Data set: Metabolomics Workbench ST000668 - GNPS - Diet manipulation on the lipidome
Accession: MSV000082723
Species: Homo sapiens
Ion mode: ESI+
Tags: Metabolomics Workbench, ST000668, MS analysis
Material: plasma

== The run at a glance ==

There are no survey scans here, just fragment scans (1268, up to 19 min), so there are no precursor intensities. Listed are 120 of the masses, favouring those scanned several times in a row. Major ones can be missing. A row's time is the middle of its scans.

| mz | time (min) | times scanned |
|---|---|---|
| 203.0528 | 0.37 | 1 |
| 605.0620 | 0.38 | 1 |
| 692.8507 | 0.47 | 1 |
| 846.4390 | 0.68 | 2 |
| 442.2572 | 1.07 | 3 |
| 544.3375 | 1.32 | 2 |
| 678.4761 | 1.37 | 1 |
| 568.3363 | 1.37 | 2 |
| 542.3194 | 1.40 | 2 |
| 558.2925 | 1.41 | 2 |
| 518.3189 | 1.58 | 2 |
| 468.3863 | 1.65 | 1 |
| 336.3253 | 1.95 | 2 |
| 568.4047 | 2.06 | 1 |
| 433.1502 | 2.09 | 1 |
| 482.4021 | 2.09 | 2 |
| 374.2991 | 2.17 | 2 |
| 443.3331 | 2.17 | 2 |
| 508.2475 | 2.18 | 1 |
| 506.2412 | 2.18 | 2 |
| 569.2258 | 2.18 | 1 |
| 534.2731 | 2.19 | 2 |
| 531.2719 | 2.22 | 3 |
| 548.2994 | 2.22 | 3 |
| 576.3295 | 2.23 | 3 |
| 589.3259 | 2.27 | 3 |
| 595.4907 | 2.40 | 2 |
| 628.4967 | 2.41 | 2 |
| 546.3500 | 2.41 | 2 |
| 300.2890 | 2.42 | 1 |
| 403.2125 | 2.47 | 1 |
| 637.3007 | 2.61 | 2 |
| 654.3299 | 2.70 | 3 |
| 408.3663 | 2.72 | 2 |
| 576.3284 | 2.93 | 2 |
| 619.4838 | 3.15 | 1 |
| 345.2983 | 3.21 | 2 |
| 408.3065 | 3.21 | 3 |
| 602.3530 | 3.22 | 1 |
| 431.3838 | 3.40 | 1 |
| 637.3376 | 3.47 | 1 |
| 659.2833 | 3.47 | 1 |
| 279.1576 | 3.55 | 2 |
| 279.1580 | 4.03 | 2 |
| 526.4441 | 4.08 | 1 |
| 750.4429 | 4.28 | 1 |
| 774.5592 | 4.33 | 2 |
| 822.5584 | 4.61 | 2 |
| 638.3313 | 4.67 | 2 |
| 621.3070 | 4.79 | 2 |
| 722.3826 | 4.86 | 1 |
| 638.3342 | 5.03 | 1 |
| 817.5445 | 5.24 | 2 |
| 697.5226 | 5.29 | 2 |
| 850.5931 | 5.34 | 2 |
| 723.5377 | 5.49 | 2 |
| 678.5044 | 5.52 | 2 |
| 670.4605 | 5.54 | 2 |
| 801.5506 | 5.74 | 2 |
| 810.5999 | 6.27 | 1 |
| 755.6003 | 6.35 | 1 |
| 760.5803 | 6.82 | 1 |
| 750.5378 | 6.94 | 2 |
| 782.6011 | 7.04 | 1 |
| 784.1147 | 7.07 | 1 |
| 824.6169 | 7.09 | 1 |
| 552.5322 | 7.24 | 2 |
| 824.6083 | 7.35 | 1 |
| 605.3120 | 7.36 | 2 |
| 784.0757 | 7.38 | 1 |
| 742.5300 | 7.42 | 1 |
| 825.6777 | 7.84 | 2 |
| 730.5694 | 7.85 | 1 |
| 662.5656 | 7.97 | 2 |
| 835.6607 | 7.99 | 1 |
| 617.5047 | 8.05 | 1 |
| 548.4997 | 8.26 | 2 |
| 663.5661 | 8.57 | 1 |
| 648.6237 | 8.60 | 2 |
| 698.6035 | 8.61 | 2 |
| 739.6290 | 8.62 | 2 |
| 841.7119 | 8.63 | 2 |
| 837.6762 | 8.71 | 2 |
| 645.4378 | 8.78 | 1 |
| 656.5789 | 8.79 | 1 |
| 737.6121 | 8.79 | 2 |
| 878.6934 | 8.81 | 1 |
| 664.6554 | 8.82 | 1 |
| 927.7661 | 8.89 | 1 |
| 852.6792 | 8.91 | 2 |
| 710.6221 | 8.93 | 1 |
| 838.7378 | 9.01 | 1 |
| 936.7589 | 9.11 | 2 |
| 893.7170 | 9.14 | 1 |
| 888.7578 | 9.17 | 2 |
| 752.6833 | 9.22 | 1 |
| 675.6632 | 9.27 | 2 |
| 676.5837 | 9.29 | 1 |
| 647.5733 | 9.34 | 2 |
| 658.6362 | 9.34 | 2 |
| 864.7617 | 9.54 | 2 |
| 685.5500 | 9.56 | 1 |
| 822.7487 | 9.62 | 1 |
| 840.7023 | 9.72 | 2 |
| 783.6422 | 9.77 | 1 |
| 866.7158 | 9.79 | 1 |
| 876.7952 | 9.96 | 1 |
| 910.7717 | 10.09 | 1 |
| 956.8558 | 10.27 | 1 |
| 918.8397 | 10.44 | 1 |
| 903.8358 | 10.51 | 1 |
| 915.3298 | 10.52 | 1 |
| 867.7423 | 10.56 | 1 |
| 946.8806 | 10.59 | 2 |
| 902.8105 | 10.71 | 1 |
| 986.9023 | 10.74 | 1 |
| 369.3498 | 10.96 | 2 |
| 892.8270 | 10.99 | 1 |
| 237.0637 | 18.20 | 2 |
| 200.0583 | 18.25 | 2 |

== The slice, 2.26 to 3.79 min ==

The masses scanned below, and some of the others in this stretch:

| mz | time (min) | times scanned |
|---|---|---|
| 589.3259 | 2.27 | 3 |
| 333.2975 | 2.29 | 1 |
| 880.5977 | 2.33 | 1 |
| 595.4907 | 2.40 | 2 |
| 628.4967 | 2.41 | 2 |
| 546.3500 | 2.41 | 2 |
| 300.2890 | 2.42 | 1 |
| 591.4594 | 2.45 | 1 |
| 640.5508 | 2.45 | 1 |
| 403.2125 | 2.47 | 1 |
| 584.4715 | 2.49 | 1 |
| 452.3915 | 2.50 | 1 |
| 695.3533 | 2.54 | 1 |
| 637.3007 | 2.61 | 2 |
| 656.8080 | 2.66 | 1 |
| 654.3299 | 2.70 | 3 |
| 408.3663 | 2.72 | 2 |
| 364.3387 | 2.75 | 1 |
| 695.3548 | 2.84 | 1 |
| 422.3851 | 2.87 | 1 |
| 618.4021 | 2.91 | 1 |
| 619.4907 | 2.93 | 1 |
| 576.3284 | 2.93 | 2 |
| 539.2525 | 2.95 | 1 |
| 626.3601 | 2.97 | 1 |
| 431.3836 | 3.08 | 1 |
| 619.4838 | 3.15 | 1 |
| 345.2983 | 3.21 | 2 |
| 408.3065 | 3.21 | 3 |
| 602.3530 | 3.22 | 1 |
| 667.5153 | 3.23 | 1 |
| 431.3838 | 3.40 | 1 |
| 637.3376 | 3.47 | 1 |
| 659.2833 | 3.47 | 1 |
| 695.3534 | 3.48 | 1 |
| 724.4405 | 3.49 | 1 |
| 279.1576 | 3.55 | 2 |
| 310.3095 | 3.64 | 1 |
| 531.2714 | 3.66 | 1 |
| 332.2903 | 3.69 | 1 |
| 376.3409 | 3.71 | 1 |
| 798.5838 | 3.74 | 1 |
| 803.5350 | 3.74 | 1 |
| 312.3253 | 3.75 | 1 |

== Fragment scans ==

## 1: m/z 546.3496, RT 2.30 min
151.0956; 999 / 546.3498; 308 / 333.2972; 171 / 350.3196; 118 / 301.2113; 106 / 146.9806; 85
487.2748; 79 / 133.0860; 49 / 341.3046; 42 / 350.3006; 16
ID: Ion C26H54NNaO7P+, likely [M+Na]+ of C26H54NO7P; structure open. Likely class: Glycerophospholipids. A better scan would help confirm this.
Assigned peaks:
  146.9806 C2H5NaO4P+
  151.0956 C6H15O4+
  341.3046 C21H41O3+
  546.3498 C26H54NNaO7P+ precursor

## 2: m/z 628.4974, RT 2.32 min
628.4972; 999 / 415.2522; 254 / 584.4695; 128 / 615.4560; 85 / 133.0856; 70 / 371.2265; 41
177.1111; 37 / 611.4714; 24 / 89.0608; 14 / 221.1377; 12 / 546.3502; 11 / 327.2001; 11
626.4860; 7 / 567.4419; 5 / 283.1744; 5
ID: Ion C32H70NO10+, likely [M+NH4]+ of C32H66O10; structure open.
Assigned peaks:
  133.0856 C6H13O3+
  177.1111 C8H17O4+
  221.1377 C10H21O5+
  327.2001 C14H31O8+
  371.2265 C16H35O9+
  415.2522 C18H39O10+
  611.4714 C32H67O10+ (NH3 lost)
  628.4972 C32H70NO10+ precursor
Chance of each structure for C32H66O10 [M+NH4]+:
  CCCCCCCCCCCCCCOCCOCCOCCOCCOCCOCCOCCOCCOCCO 0.40
  CCCCCCCCCCCCC(C)OCCOCCOCCOCCOCCOCCOCCOCCOCCO (in silico) 0.03
  other 0.57

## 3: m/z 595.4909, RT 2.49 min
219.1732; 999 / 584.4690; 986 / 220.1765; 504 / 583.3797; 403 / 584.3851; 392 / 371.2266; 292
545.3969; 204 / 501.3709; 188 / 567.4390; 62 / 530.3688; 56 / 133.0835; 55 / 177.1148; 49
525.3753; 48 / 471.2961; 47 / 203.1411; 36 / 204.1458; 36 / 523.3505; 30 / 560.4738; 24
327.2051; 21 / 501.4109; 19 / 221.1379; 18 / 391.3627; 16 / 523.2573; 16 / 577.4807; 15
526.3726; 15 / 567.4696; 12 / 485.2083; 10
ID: Best ion formula, uncertain: C36H67O6+. Another ion of the same compound would help confirm this. Some main peaks are unassigned, so the spectrum may be mixed.

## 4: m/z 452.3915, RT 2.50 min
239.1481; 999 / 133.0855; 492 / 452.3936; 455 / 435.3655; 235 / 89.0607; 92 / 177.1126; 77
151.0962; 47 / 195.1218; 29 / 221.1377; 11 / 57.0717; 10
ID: Ion C24H54NO6+, likely [M+NH4]+ of C24H50O6; structure open. Likely class: Organooxygen compounds.
Assigned peaks:
  151.0962 C6H15O4+
  239.1481 C10H23O6+
  435.3655 C24H51O6+ (NH3 lost)
  452.3936 C24H54NO6+ precursor
Chance of each structure for C24H50O6 [M+NH4]+:
  CCCCCCCCCCCCCCOCCOCCOCCOCCOCCO 0.43
  CCCCCCCCCCCCC(C)OCCOCCOCCOCCOCCO (in silico) 0.05
  other 0.52

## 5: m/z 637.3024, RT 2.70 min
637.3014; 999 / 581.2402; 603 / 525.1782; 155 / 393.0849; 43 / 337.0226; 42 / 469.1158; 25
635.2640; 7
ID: Best ion formula, uncertain: C33H51O8P2+. Another ion of the same compound would help confirm this.
Assigned peaks:
  337.0226 C11H15O8P2+
  393.0849 C15H23O8P2+
  469.1158 C21H27O8P2+
  525.1782 C25H35O8P2+
  581.2402 C29H43O8P2+ (C4H8 lost)
  637.3014 C33H51O8P2+ precursor

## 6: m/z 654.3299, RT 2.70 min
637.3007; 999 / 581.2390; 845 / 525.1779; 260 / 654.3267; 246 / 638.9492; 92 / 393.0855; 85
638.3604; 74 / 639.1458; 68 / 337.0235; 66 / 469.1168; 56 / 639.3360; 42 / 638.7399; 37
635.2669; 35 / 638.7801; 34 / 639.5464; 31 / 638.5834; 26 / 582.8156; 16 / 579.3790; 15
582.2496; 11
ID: [M+NH4]+ of C33H50O8P2; best candidate, uncertain: CC(C)(C)c1ccc(OP2(=O)OCC3(CO2)COP(=O)(Oc2ccc(C(C)(C)C)cc2C(C)(C)C)OC3)c(C(C)(C)C)c1.
Assigned peaks:
  337.0235 C11H15O8P2+
  393.0855 C15H23O8P2+
  469.1168 C21H27O8P2+
  525.1779 C25H35O8P2+
  581.2390 C29H43O8P2+ (C4H11N lost)
  637.3007 C33H51O8P2+ (NH3 lost)
  654.3267 C33H54NO8P2+ precursor
Chance of each structure for C33H50O8P2 [M+NH4]+:
  CC(C)(C)c1ccc(OP2(=O)OCC3(CO2)COP(=O)(Oc2ccc(C(C)(C)C)cc2C(C)(C)C)OC3)c(C(C)(C)C)c1 0.63
  other 0.37

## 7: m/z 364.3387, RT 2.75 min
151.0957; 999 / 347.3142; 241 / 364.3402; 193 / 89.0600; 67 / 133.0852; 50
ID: Likely 2-[2-(2-tetradecoxyethoxy)ethoxy]ethanol, CCCCCCCCCCCCCCOCCOCCOCCO or a close isomer (C20H42O4, [M+NH4]+). Likely class: Organooxygen compounds.
Assigned peaks:
  151.0957 C6H15O4+
  347.3142 C20H43O4+ (NH3 lost)
  364.3402 C20H46NO4+ precursor

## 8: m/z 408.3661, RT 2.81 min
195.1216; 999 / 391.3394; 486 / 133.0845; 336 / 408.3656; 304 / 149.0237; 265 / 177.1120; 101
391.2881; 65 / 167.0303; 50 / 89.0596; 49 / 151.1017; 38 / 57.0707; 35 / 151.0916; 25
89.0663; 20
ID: Ion C22H50NO5+, likely [M+NH4]+ of C22H46O5; structure open. Likely class: Organooxygen compounds.
Assigned peaks:
  195.1216 C8H19O5+
  391.3394 C22H47O5+ (NH3 lost)
  408.3656 C22H50NO5+ precursor
Chance of each structure for C22H46O5 [M+NH4]+:
  2-[2-[2-(2-tetradecoxyethoxy)ethoxy]ethoxy]ethanol, CCCCCCCCCCCCCCOCCOCCOCCOCCO 0.50
  other 0.50

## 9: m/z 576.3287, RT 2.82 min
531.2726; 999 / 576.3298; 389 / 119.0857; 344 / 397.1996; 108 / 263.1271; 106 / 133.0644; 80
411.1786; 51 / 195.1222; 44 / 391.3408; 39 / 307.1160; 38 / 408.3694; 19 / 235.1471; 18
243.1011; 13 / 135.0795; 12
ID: Mass differences fit C2H7N to 531.2726. Ranked ion formulas (unconfirmed): C35H46NO6+ 0.67; C28H51NO9P+ 0.08. If C35H46NO6+: peaks explained: 531.2726 C33H39O6+, 411.1786 C24H27O6+, 397.1996 C24H29O5+, 263.1271 C15H19O4+, 195.1222 C8H19O5+, 133.0644 C9H9O+, 119.0857 C9H11+.

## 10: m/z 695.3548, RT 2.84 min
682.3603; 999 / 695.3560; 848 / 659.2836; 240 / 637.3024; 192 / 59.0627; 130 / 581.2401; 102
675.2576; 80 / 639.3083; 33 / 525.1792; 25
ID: Best ion formula, uncertain: C35H57N2O8P2+. Another ion of the same compound would help confirm this. Some main peaks are unassigned, so the spectrum may be mixed.

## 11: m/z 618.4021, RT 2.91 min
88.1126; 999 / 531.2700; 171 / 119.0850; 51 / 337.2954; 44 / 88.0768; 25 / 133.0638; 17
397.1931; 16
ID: By mass alone: 119.0850 C9H11+, 88.1126 C5H14N+. Ranked ion formulas (unconfirmed): C28H60NO13+ 0.34.

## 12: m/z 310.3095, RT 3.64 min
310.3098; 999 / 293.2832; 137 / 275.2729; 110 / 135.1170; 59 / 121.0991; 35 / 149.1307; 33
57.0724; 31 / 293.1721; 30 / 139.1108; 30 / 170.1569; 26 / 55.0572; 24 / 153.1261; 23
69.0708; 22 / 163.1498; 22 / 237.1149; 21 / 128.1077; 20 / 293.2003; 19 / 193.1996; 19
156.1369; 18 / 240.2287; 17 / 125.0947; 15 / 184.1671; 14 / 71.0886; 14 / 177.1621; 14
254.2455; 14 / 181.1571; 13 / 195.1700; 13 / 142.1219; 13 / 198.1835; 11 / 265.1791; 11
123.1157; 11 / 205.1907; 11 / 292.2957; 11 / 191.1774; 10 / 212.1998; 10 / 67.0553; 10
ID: Likely the lipid FA 20:1 amide (C20H39NO, [M+H]+).
Assigned peaks:
  123.1157 C9H15+
  128.1077 C7H14NO+
  135.1170 C10H15+
  139.1108 C9H15O+
  142.1219 C8H16NO+
  153.1261 C10H17O+
  212.1998 C13H26NO+ (C7H14 lost)
  275.2729 C20H35+ (H2O + NH3 lost)
  293.2832 C20H37O+ (NH3 lost)
  310.3098 C20H40NO+ precursor

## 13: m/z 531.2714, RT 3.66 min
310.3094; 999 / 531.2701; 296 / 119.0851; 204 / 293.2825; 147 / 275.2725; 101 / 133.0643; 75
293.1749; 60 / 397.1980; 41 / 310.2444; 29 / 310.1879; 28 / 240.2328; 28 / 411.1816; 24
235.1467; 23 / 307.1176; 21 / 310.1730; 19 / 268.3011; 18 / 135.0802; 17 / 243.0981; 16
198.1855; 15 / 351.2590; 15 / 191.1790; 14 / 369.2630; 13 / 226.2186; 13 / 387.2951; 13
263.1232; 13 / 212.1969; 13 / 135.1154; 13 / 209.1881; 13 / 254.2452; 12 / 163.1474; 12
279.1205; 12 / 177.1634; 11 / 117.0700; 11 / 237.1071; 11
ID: By mass alone: 119.0851 C9H11+. Ranked ion formulas (unconfirmed): C25H43N2O8S+ 0.09.

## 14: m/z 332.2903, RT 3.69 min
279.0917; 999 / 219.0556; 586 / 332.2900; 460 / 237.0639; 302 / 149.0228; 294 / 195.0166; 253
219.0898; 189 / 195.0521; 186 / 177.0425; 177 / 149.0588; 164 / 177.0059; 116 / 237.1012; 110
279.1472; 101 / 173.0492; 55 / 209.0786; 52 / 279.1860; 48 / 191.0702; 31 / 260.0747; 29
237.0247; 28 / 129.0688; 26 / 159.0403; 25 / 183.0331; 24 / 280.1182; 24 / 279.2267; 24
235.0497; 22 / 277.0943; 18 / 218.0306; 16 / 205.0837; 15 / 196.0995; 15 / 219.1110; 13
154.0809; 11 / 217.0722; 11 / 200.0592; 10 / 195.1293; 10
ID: Comes out with scan 12, and the two masses fit one molecule, C20H39NO, as [M+H]+ there and [M+Na]+ here. So this ion is probably C20H39NNaO+.

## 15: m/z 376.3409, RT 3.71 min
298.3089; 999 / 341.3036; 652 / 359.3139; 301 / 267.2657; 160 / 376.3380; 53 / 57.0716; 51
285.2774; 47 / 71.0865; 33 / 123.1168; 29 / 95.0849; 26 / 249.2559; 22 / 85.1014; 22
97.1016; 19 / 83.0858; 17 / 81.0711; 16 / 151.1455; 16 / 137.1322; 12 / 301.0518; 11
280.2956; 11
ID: The ion is C21H46NO4+. Likely class: Glycerolipids.
Assigned peaks:
  285.2774 C18H37O2+ (C3H9NO2 lost)
  298.3089 C19H40NO+ (C2H6O3 lost)
  341.3036 C21H41O3+ (H2O + NH3 lost)
  359.3139 C21H43O4+ (NH3 lost)
  376.3380 C21H46NO4+ precursor

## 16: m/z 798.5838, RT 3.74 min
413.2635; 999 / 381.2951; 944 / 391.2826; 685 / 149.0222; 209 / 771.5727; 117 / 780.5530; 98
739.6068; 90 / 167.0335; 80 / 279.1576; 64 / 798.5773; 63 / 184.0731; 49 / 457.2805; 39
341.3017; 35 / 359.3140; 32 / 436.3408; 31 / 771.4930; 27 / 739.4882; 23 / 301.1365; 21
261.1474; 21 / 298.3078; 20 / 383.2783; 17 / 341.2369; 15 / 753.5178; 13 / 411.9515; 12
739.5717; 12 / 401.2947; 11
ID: Best ion formula, uncertain: C48H80NO8+. Another ion of the same compound would help confirm this. Some main peaks are unassigned, so the spectrum may be mixed.

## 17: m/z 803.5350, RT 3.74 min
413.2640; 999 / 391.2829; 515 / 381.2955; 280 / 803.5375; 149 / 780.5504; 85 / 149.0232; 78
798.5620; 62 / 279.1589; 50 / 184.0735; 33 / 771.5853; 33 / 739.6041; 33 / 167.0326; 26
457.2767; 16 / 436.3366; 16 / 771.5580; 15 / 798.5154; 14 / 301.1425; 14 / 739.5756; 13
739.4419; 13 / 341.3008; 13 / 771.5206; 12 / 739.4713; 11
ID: Best ion formula, uncertain: C48H76NaO8+. Likely class: Benzene and substituted derivatives.
Assigned peaks:
  149.0232 C8H5O3+
  279.1589 C16H23O4+
  381.2955 C21H42NaO4+
  413.2640 C24H38NaO4+
  803.5375 C48H76NaO8+ precursor

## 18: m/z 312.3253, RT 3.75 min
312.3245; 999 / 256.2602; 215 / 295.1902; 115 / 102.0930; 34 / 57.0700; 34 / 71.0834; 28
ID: The ion is C20H42NO+.

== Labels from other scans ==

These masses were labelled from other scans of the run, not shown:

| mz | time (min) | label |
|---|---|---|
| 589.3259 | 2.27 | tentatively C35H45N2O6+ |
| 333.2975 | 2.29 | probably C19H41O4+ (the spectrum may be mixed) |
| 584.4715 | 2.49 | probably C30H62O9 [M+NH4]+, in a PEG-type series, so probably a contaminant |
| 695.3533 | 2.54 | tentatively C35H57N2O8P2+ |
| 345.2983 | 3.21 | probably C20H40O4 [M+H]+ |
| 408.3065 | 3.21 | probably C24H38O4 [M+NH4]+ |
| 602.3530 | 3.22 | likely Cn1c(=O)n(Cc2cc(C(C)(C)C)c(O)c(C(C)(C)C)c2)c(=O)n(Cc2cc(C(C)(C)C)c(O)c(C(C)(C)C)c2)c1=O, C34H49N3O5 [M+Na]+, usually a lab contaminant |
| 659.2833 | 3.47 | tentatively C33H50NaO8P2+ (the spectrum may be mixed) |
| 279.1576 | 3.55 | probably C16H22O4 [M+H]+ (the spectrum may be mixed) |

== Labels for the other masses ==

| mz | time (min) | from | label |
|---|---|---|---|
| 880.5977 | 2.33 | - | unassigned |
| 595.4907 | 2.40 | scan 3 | tentatively C36H67O6+ (the spectrum may be mixed) |
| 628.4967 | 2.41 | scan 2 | probably C32H66O10 [M+NH4]+, in a PEG-type series, so probably a contaminant |
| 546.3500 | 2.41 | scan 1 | probably C26H54NO7P [M+Na]+ |
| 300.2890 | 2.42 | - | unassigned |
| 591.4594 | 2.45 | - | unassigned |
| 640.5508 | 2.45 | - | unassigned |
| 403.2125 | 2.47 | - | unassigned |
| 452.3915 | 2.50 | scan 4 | probably C24H50O6 [M+NH4]+ |
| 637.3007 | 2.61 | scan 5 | tentatively C33H51O8P2+ |
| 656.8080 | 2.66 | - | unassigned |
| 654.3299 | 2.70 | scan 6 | tentatively CC(C)(C)c1ccc(OP2(=O)OCC3(CO2)COP(=O)(Oc2ccc(C(C)(C)C)cc2C(C)(C)C)OC3)c(C(C)(C)C)c1, C33H50O8P2 [M+NH4]+, usually a lab contaminant |
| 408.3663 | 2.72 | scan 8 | probably C22H46O5 [M+NH4]+ |
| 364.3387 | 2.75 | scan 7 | likely 2-[2-(2-tetradecoxyethoxy)ethoxy]ethanol or an isomer, C20H42O4 [M+NH4]+, usually a lab contaminant |
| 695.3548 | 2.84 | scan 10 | tentatively C35H57N2O8P2+ (the spectrum may be mixed) |
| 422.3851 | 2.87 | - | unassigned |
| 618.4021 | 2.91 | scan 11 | unassigned |
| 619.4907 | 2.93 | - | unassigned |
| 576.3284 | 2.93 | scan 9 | unassigned |
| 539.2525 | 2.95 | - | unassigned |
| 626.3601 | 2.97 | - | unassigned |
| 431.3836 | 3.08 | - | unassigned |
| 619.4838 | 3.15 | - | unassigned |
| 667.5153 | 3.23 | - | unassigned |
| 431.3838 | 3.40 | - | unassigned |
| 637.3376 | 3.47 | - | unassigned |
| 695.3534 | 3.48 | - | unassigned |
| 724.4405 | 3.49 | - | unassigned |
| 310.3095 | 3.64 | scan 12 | likely FA 20:1 amide, C20H39NO [M+H]+ |
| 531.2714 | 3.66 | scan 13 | unassigned |
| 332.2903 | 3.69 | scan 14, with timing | probably [M+Na]+ of the molecule that gives 310.3095 (likely FA 20:1 amide) |
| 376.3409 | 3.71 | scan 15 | C21H46NO4+ |
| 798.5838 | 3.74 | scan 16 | tentatively C48H80NO8+ (the spectrum may be mixed) |
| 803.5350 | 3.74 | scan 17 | tentatively C48H76NaO8+ |
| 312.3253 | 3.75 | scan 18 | probably C20H42NO+ |

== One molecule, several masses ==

- At 3.64 min, 2 masses probably come from one molecule, likely FA 20:1 amide (C20H39NO): 310.3095 [M+H]+ and 332.2903 [M+Na]+.